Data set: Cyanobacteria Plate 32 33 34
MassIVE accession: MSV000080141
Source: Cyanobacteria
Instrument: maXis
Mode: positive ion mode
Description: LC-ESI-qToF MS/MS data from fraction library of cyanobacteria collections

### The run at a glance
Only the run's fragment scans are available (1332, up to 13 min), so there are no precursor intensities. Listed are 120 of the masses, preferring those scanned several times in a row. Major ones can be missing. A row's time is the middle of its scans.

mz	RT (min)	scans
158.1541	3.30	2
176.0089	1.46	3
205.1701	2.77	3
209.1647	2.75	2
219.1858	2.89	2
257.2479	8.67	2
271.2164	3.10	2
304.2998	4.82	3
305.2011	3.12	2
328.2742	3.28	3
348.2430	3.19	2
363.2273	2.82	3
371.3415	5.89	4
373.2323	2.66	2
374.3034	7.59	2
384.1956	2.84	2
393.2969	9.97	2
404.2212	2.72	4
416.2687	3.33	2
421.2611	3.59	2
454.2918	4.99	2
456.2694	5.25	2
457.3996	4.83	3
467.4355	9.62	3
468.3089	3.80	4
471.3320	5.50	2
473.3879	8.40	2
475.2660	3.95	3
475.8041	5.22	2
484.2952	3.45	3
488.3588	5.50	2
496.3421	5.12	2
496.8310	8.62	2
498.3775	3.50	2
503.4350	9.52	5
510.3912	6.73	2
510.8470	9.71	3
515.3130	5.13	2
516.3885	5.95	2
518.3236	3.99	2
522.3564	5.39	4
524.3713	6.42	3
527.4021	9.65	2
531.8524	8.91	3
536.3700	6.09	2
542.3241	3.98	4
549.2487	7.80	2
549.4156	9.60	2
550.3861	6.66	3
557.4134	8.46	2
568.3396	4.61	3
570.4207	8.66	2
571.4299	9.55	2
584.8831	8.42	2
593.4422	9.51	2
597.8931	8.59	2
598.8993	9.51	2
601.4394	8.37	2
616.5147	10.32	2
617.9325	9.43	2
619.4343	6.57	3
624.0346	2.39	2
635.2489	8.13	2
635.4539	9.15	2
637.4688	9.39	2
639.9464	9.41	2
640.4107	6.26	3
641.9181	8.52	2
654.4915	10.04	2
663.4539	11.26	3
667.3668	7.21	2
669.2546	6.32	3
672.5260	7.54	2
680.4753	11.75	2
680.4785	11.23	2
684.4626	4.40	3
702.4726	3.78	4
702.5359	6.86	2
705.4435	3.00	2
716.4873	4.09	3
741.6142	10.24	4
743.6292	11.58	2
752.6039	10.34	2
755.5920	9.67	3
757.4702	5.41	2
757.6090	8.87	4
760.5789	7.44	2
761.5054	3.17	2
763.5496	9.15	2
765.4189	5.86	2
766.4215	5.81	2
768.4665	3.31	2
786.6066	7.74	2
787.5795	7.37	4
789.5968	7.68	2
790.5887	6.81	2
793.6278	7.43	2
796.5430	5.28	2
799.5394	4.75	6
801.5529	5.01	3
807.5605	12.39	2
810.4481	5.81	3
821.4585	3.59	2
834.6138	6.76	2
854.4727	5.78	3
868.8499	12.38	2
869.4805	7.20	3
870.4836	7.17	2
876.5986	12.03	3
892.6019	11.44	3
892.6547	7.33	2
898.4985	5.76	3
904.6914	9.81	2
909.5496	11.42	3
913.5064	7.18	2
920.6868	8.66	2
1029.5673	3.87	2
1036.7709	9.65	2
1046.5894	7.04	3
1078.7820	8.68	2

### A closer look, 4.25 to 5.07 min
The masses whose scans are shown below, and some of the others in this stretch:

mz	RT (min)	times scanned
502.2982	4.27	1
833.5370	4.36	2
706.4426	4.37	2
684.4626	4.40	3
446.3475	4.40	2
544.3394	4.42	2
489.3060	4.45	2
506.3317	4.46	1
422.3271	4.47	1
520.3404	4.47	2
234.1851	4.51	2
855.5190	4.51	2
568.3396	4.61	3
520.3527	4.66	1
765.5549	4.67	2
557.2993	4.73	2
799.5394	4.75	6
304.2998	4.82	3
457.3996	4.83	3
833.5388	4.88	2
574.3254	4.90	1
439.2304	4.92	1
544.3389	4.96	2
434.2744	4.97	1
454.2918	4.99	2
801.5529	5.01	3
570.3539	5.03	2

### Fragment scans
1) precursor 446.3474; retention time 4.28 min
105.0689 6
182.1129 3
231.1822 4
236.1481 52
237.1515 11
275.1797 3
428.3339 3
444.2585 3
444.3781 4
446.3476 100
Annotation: Tentative composition C24H48NO6+.

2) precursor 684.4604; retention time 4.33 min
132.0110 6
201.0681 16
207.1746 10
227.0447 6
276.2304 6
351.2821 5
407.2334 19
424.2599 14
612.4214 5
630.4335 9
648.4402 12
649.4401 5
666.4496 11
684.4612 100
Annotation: Precursor loses H2O to 666.4496, 2 H2O to 648.4402. No confident formula. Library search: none.

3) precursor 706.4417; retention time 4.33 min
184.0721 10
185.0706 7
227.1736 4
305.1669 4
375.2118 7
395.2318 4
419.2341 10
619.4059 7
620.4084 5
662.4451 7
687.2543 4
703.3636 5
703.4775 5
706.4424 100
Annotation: Level 4: C39H65NO8P+.
Peak formulas, by exact mass: 706.4424 C39H65NO8P+ precursor; 620.4084 C35H59NO6P+ (loss of C4H6O2); 419.2341 C24H36O4P+; 375.2118 C29H27+

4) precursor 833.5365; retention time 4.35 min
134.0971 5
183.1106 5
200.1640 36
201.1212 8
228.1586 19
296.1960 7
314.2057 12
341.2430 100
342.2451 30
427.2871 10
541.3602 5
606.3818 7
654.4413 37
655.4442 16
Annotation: C43H73N6O10+; most likely C43H72N6O10 as [M+H]+. No structure assigned.
Peak formulas, by exact mass: 654.4413 C33H60N5O8+; 541.3602 C27H49N4O7+; 341.2430 C18H33N2O4+; 314.2057 C13H26N6O3+•; 296.1960 C15H26N3O3+; 228.1586 C12H22NO3+; 200.1640 C11H22NO2+; 134.0971 C9H12N+

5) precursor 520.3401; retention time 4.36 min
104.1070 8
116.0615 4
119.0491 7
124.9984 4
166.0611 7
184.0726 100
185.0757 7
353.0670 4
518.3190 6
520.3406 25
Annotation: Fragments are those of a lysophosphatidylcholine. Mass fits LPC 18:2, C26H50NO7P, as [M+H]+.
Peak formulas, by exact mass: 520.3406 C26H51NO7P+ precursor; 184.0726 C5H15NO4P+; 119.0491 C8H7O+; 104.1070 C5H14NO+

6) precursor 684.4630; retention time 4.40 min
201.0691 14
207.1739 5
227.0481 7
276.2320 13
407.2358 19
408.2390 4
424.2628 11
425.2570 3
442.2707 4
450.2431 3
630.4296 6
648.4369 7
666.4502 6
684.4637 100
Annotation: Precursor loses H2O to 666.4502, 3 H2O to 630.4296. No confident formula. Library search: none.

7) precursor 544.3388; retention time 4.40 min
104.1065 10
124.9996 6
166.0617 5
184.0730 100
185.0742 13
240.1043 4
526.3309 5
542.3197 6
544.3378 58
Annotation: [M+H]+ of LPC 20:4, C28H50NO7P (rule-based lipid annotation).
Peak formulas, by exact mass: 544.3378 C28H51NO7P+ precursor; 526.3309 C28H49NO6P+ (loss of H2O); 184.0730 C5H15NO4P+; 124.9996 C2H6O4P+; 104.1065 C5H14NO+

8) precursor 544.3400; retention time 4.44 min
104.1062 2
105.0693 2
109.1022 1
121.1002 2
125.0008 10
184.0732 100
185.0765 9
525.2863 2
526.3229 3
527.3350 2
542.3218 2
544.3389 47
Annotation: LPC 20:4, C28H50NO7P, [M+H]+; lysophosphatidylcholine by its class-specific fragments.
Peak formulas, by exact mass: 544.3389 C28H51NO7P+ precursor; 184.0732 C5H15NO4P+; 125.0008 C2H6O4P+

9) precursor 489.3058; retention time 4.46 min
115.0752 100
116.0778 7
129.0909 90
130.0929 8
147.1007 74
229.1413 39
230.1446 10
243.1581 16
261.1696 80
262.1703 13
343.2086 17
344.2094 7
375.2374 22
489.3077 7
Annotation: C25H45O9+; most likely C25H44O9 as [M+H]+. No structure assigned.
Peak formulas, by exact mass: 489.3077 C25H45O9+ precursor; 375.2374 C19H35O7+; 261.1696 C13H25O5+; 243.1581 C13H23O4+; 147.1007 C7H15O3+; 129.0909 C7H13O2+; 115.0752 C6H11O2+

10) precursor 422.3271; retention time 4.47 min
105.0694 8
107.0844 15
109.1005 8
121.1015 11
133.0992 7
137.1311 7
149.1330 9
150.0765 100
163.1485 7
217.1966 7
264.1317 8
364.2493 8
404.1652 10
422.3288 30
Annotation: Formula candidates: C25H44NO4+ 0.71. Assuming C25H44NO4+: fragments: 364.2493 C21H34NO4+, 163.1485 C12H19+, 150.0765 C5H12NO4+, 149.1330 C11H17+, 121.1015 C9H13+, 109.1005 C8H13+, 105.0694 C8H9+. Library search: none.

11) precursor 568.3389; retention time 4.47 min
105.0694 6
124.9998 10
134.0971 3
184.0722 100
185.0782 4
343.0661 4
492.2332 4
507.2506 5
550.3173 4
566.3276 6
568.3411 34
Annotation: The ion is C30H51NO7P+.
Peak formulas, by exact mass: 568.3411 C30H51NO7P+ precursor; 124.9998 C2H6O4P+; 105.0694 C8H9+

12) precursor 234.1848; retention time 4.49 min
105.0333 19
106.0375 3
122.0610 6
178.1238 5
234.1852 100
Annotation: C15H24NO+; most likely C15H23NO as [M+H]+. No structure assigned. Likely class: Benzene and substituted derivatives. A better scan would help confirm this.
Peak formulas, by exact mass: 234.1852 C15H24NO+ precursor; 122.0610 C7H8NO+; 105.0333 C7H5O+
Ranked candidates for C15H23NO [M+H]+: N,N-dibutylbenzamide, CCCCN(CCCC)C(=O)c1ccccc1: 0.20; none of these: 0.80

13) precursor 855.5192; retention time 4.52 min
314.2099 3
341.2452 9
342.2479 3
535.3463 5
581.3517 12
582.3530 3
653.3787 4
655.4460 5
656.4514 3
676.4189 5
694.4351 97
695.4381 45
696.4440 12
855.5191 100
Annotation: C43H72N6NaO10+; most likely C43H72N6O10 as [M+Na]+. No structure assigned. Another ion of the same compound would help confirm this.
Peak formulas, by exact mass: 855.5191 C43H72N6NaO10+ precursor; 694.4351 C33H61N5NaO9+

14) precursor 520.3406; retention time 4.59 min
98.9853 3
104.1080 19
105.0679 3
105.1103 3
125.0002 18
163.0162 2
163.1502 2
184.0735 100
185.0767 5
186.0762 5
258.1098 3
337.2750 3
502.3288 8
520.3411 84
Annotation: [M+H]+ of LPC 18:2, C26H50NO7P (rule-based lipid annotation). Double-bond position and branching are not determined.
Peak formulas, by exact mass: 520.3411 C26H51NO7P+ precursor; 502.3288 C26H49NO6P+ (loss of H2O); 184.0735 C5H15NO4P+; 125.0002 C2H6O4P+

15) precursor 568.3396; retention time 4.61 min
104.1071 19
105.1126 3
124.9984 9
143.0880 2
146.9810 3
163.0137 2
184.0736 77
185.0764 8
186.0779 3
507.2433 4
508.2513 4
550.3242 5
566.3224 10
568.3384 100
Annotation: Likely the lipid LPC 22:6 (C30H50NO7P, [M+H]+). A better scan would help confirm this.
Peak formulas, by exact mass: 568.3384 C30H51NO7P+ precursor; 184.0736 C5H15NO4P+; 104.1071 C5H14NO+

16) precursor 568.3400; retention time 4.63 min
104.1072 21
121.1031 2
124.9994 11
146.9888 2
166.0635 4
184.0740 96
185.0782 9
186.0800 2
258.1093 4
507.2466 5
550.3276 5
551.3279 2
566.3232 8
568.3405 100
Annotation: Level 3: LPC 22:6 | C30H50NO7P | [M+H]+. The chain is known only by its carbons and double bonds.
Peak formulas, by exact mass: 568.3405 C30H51NO7P+ precursor; 550.3276 C30H49NO6P+ (loss of H2O); 258.1093 C8H21NO6P+; 184.0740 C5H15NO4P+; 124.9994 C2H6O4P+; 104.1072 C5H14NO+

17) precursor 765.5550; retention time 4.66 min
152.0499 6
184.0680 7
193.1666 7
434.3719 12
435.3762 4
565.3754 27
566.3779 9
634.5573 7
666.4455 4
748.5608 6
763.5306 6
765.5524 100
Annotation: Likely the lipid SM 38:6;O3 (C43H77N2O7P, [M+H]+).

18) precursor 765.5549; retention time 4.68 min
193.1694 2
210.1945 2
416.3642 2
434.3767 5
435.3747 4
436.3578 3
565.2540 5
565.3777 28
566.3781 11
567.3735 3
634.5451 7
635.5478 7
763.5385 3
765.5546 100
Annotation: A weak lead: SM 38:6;O3, C43H77N2O7P, [M+H]+. A better scan would help confirm this.
Peak formulas, by exact mass: 765.5546 C43H78N2O7P+ precursor; 565.3777 C31H54N2O5P+; 436.3578 C30H46NO+; 193.1694 C12H21N2+

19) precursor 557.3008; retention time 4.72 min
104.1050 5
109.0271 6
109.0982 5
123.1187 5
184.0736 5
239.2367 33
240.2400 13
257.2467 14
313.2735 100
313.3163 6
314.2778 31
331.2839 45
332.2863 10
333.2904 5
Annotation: C25H49O11S+; most likely C25H48O11S as [M+H]+. No structure assigned. A better scan would help confirm this.
Peak formulas, by exact mass: 331.2839 C19H39O4+; 313.2735 C19H37O3+; 257.2467 C16H33O2+; 239.2367 C16H31O+

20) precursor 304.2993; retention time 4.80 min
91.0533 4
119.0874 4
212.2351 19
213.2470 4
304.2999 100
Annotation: The ion is C21H38N+.

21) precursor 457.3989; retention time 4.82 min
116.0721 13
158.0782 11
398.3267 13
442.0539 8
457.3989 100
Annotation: The ion is C26H53N2O4+. A better scan would help confirm this.

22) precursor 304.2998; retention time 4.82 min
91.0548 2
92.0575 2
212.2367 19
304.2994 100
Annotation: [M]+ of C21H38N: Benzododecinium, CCCCCCCCCCCC[N+](C)(C)Cc1ccccc1, or an isomer much like it. Likely class: Benzene and substituted derivatives.
Peak formulas, by exact mass: 304.2994 C21H38N+ precursor; 212.2367 C14H30N+ (loss of C7H8); 91.0548 C7H7+

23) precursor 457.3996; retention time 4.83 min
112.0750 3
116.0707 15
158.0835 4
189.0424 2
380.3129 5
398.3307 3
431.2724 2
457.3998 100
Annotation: The ion is C26H53N2O4+.
Peak formulas, by exact mass: 457.3998 C26H53N2O4+ precursor; 116.0707 C5H10NO2+; 112.0750 C6H10NO+

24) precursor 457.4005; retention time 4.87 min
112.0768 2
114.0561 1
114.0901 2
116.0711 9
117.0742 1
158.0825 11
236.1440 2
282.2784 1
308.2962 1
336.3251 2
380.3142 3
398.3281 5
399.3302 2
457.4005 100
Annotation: The ion is C26H53N2O4+. A better scan would help confirm this.

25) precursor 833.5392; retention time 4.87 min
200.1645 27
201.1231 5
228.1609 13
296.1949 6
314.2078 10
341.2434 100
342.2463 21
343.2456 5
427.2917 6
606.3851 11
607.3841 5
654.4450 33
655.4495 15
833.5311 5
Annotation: C43H73N6O10+; most likely C43H72N6O10 as [M+H]+. No structure assigned.
Peak formulas, by exact mass: 833.5311 C43H73N6O10+ precursor; 606.3851 C31H52N5O7+; 314.2078 C15H28N3O4+; 201.1231 C9H17N2O3+; 200.1645 C11H22NO2+

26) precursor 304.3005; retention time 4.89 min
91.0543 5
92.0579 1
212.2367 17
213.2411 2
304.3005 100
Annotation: [M]+ of C21H38N: Benzododecinium, CCCCCCCCCCCC[N+](C)(C)Cc1ccccc1, or an isomer much like it. Likely class: Benzene and substituted derivatives.
Peak formulas, by exact mass: 304.3005 C21H38N+ precursor; 212.2367 C14H30N+ (loss of C7H8); 91.0543 C7H7+

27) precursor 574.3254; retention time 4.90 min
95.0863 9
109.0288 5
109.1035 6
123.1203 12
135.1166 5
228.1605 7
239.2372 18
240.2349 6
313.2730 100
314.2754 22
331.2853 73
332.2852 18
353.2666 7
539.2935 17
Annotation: C25H52NO11S+; most likely C25H48O11S as [M+NH4]+. No structure assigned.
Peak formulas, by exact mass: 331.2853 C19H39O4+; 313.2730 C19H37O3+; 239.2372 C16H31O+; 135.1166 C10H15+; 109.0288 C6H5O2+; 95.0863 C7H11+

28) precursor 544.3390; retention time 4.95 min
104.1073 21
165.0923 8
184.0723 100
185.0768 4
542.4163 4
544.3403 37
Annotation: [M+H]+ of LPC 20:4, C28H50NO7P (rule-based lipid annotation).
Peak formulas, by exact mass: 544.3403 C28H51NO7P+ precursor; 104.1073 C5H14NO+

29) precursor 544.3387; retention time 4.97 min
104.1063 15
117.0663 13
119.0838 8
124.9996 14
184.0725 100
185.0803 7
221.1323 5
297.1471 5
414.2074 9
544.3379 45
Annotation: Lipid: LPC 20:4 (C28H50NO7P, [M+H]+).
Peak formulas, by exact mass: 544.3379 C28H51NO7P+ precursor; 297.1471 C12H26O6P+; 221.1323 C17H17+; 185.0803 C9H13O4+; 184.0725 C5H15NO4P+; 124.9996 C2H6O4P+; 104.1063 C5H14NO+

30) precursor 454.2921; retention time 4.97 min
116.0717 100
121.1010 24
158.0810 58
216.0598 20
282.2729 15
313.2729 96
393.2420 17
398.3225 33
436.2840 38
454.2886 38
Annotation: Lipid: LPE 16:0 (C21H44NO7P, [M+H]+).
Peak formulas, by exact mass: 454.2886 C21H45NO7P+ precursor; 436.2840 C21H43NO6P+ (loss of H2O); 313.2729 C19H37O3+; 158.0810 C7H12NO3+; 121.1010 C9H13+

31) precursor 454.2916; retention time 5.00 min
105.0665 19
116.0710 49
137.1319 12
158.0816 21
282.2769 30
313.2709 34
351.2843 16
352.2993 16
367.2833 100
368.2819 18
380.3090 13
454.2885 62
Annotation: Likely the lipid LPE 16:0 (C21H44NO7P, [M+H]+). A better scan would help confirm this.
Peak formulas, by exact mass: 454.2885 C21H45NO7P+ precursor; 158.0816 C7H12NO3+; 137.1319 C10H17+; 116.0710 C5H10NO2+

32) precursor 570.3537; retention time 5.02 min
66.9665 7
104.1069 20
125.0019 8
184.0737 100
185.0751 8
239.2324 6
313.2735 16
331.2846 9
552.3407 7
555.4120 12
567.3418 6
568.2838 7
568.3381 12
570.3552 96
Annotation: Level 3: LPC 22:5 | C30H52NO7P | [M+H]+.
Peak formulas, by exact mass: 570.3552 C30H53NO7P+ precursor; 331.2846 C19H39O4+; 313.2735 C19H37O3+; 184.0737 C5H15NO4P+; 104.1069 C5H14NO+

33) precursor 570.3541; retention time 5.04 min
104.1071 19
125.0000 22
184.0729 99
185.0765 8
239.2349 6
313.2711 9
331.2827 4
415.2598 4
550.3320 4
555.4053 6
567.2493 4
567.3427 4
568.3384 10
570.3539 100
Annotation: Level 3: LPC 22:5 | C30H52NO7P | [M+H]+.
Peak formulas, by exact mass: 570.3539 C30H53NO7P+ precursor; 415.2598 C22H40O5P+; 184.0729 C5H15NO4P+; 125.0000 C2H6O4P+; 104.1071 C5H14NO+

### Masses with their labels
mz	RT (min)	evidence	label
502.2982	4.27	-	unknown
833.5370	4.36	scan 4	probably C43H72N6O10 [M+H]+
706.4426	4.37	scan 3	C39H65NO8P+
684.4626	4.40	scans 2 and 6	unknown
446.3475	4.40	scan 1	tentatively C24H48NO6+
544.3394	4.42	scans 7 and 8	LPC 20:4, C28H50NO7P [M+H]+
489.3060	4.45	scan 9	probably C25H44O9 [M+H]+
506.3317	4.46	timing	probably [M+NH4]+ of the molecule that gives 489.3060 (C25H44O9)
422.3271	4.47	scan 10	unknown
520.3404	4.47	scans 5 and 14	LPC 18:2, C26H50NO7P [M+H]+
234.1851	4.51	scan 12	probably C15H23NO [M+H]+
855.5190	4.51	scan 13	probably C43H72N6O10 [M+Na]+
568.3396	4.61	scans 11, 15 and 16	likely LPC 22:6, C30H50NO7P [M+H]+
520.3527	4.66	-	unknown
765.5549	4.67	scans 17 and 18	likely SM 38:6;O3, C43H77N2O7P [M+H]+
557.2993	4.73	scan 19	probably C25H48O11S [M+H]+
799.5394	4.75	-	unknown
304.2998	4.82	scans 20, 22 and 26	Benzododecinium or an isomer, C21H38N [M]+, usually a lab contaminant
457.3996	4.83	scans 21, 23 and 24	probably C26H53N2O4+
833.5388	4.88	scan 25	probably C43H72N6O10 [M+H]+
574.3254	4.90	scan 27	probably C25H48O11S [M+NH4]+
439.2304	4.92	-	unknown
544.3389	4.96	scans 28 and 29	LPC 20:4, C28H50NO7P [M+H]+
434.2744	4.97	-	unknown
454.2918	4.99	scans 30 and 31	LPE 16:0, C21H44NO7P [M+H]+
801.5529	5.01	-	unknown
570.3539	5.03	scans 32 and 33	LPC 22:5, C30H52NO7P [M+H]+

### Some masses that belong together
- At 4.45 min, 2 masses probably come from one molecule, C25H44O9: 489.3060 [M+H]+ and 506.3317 [M+NH4]+.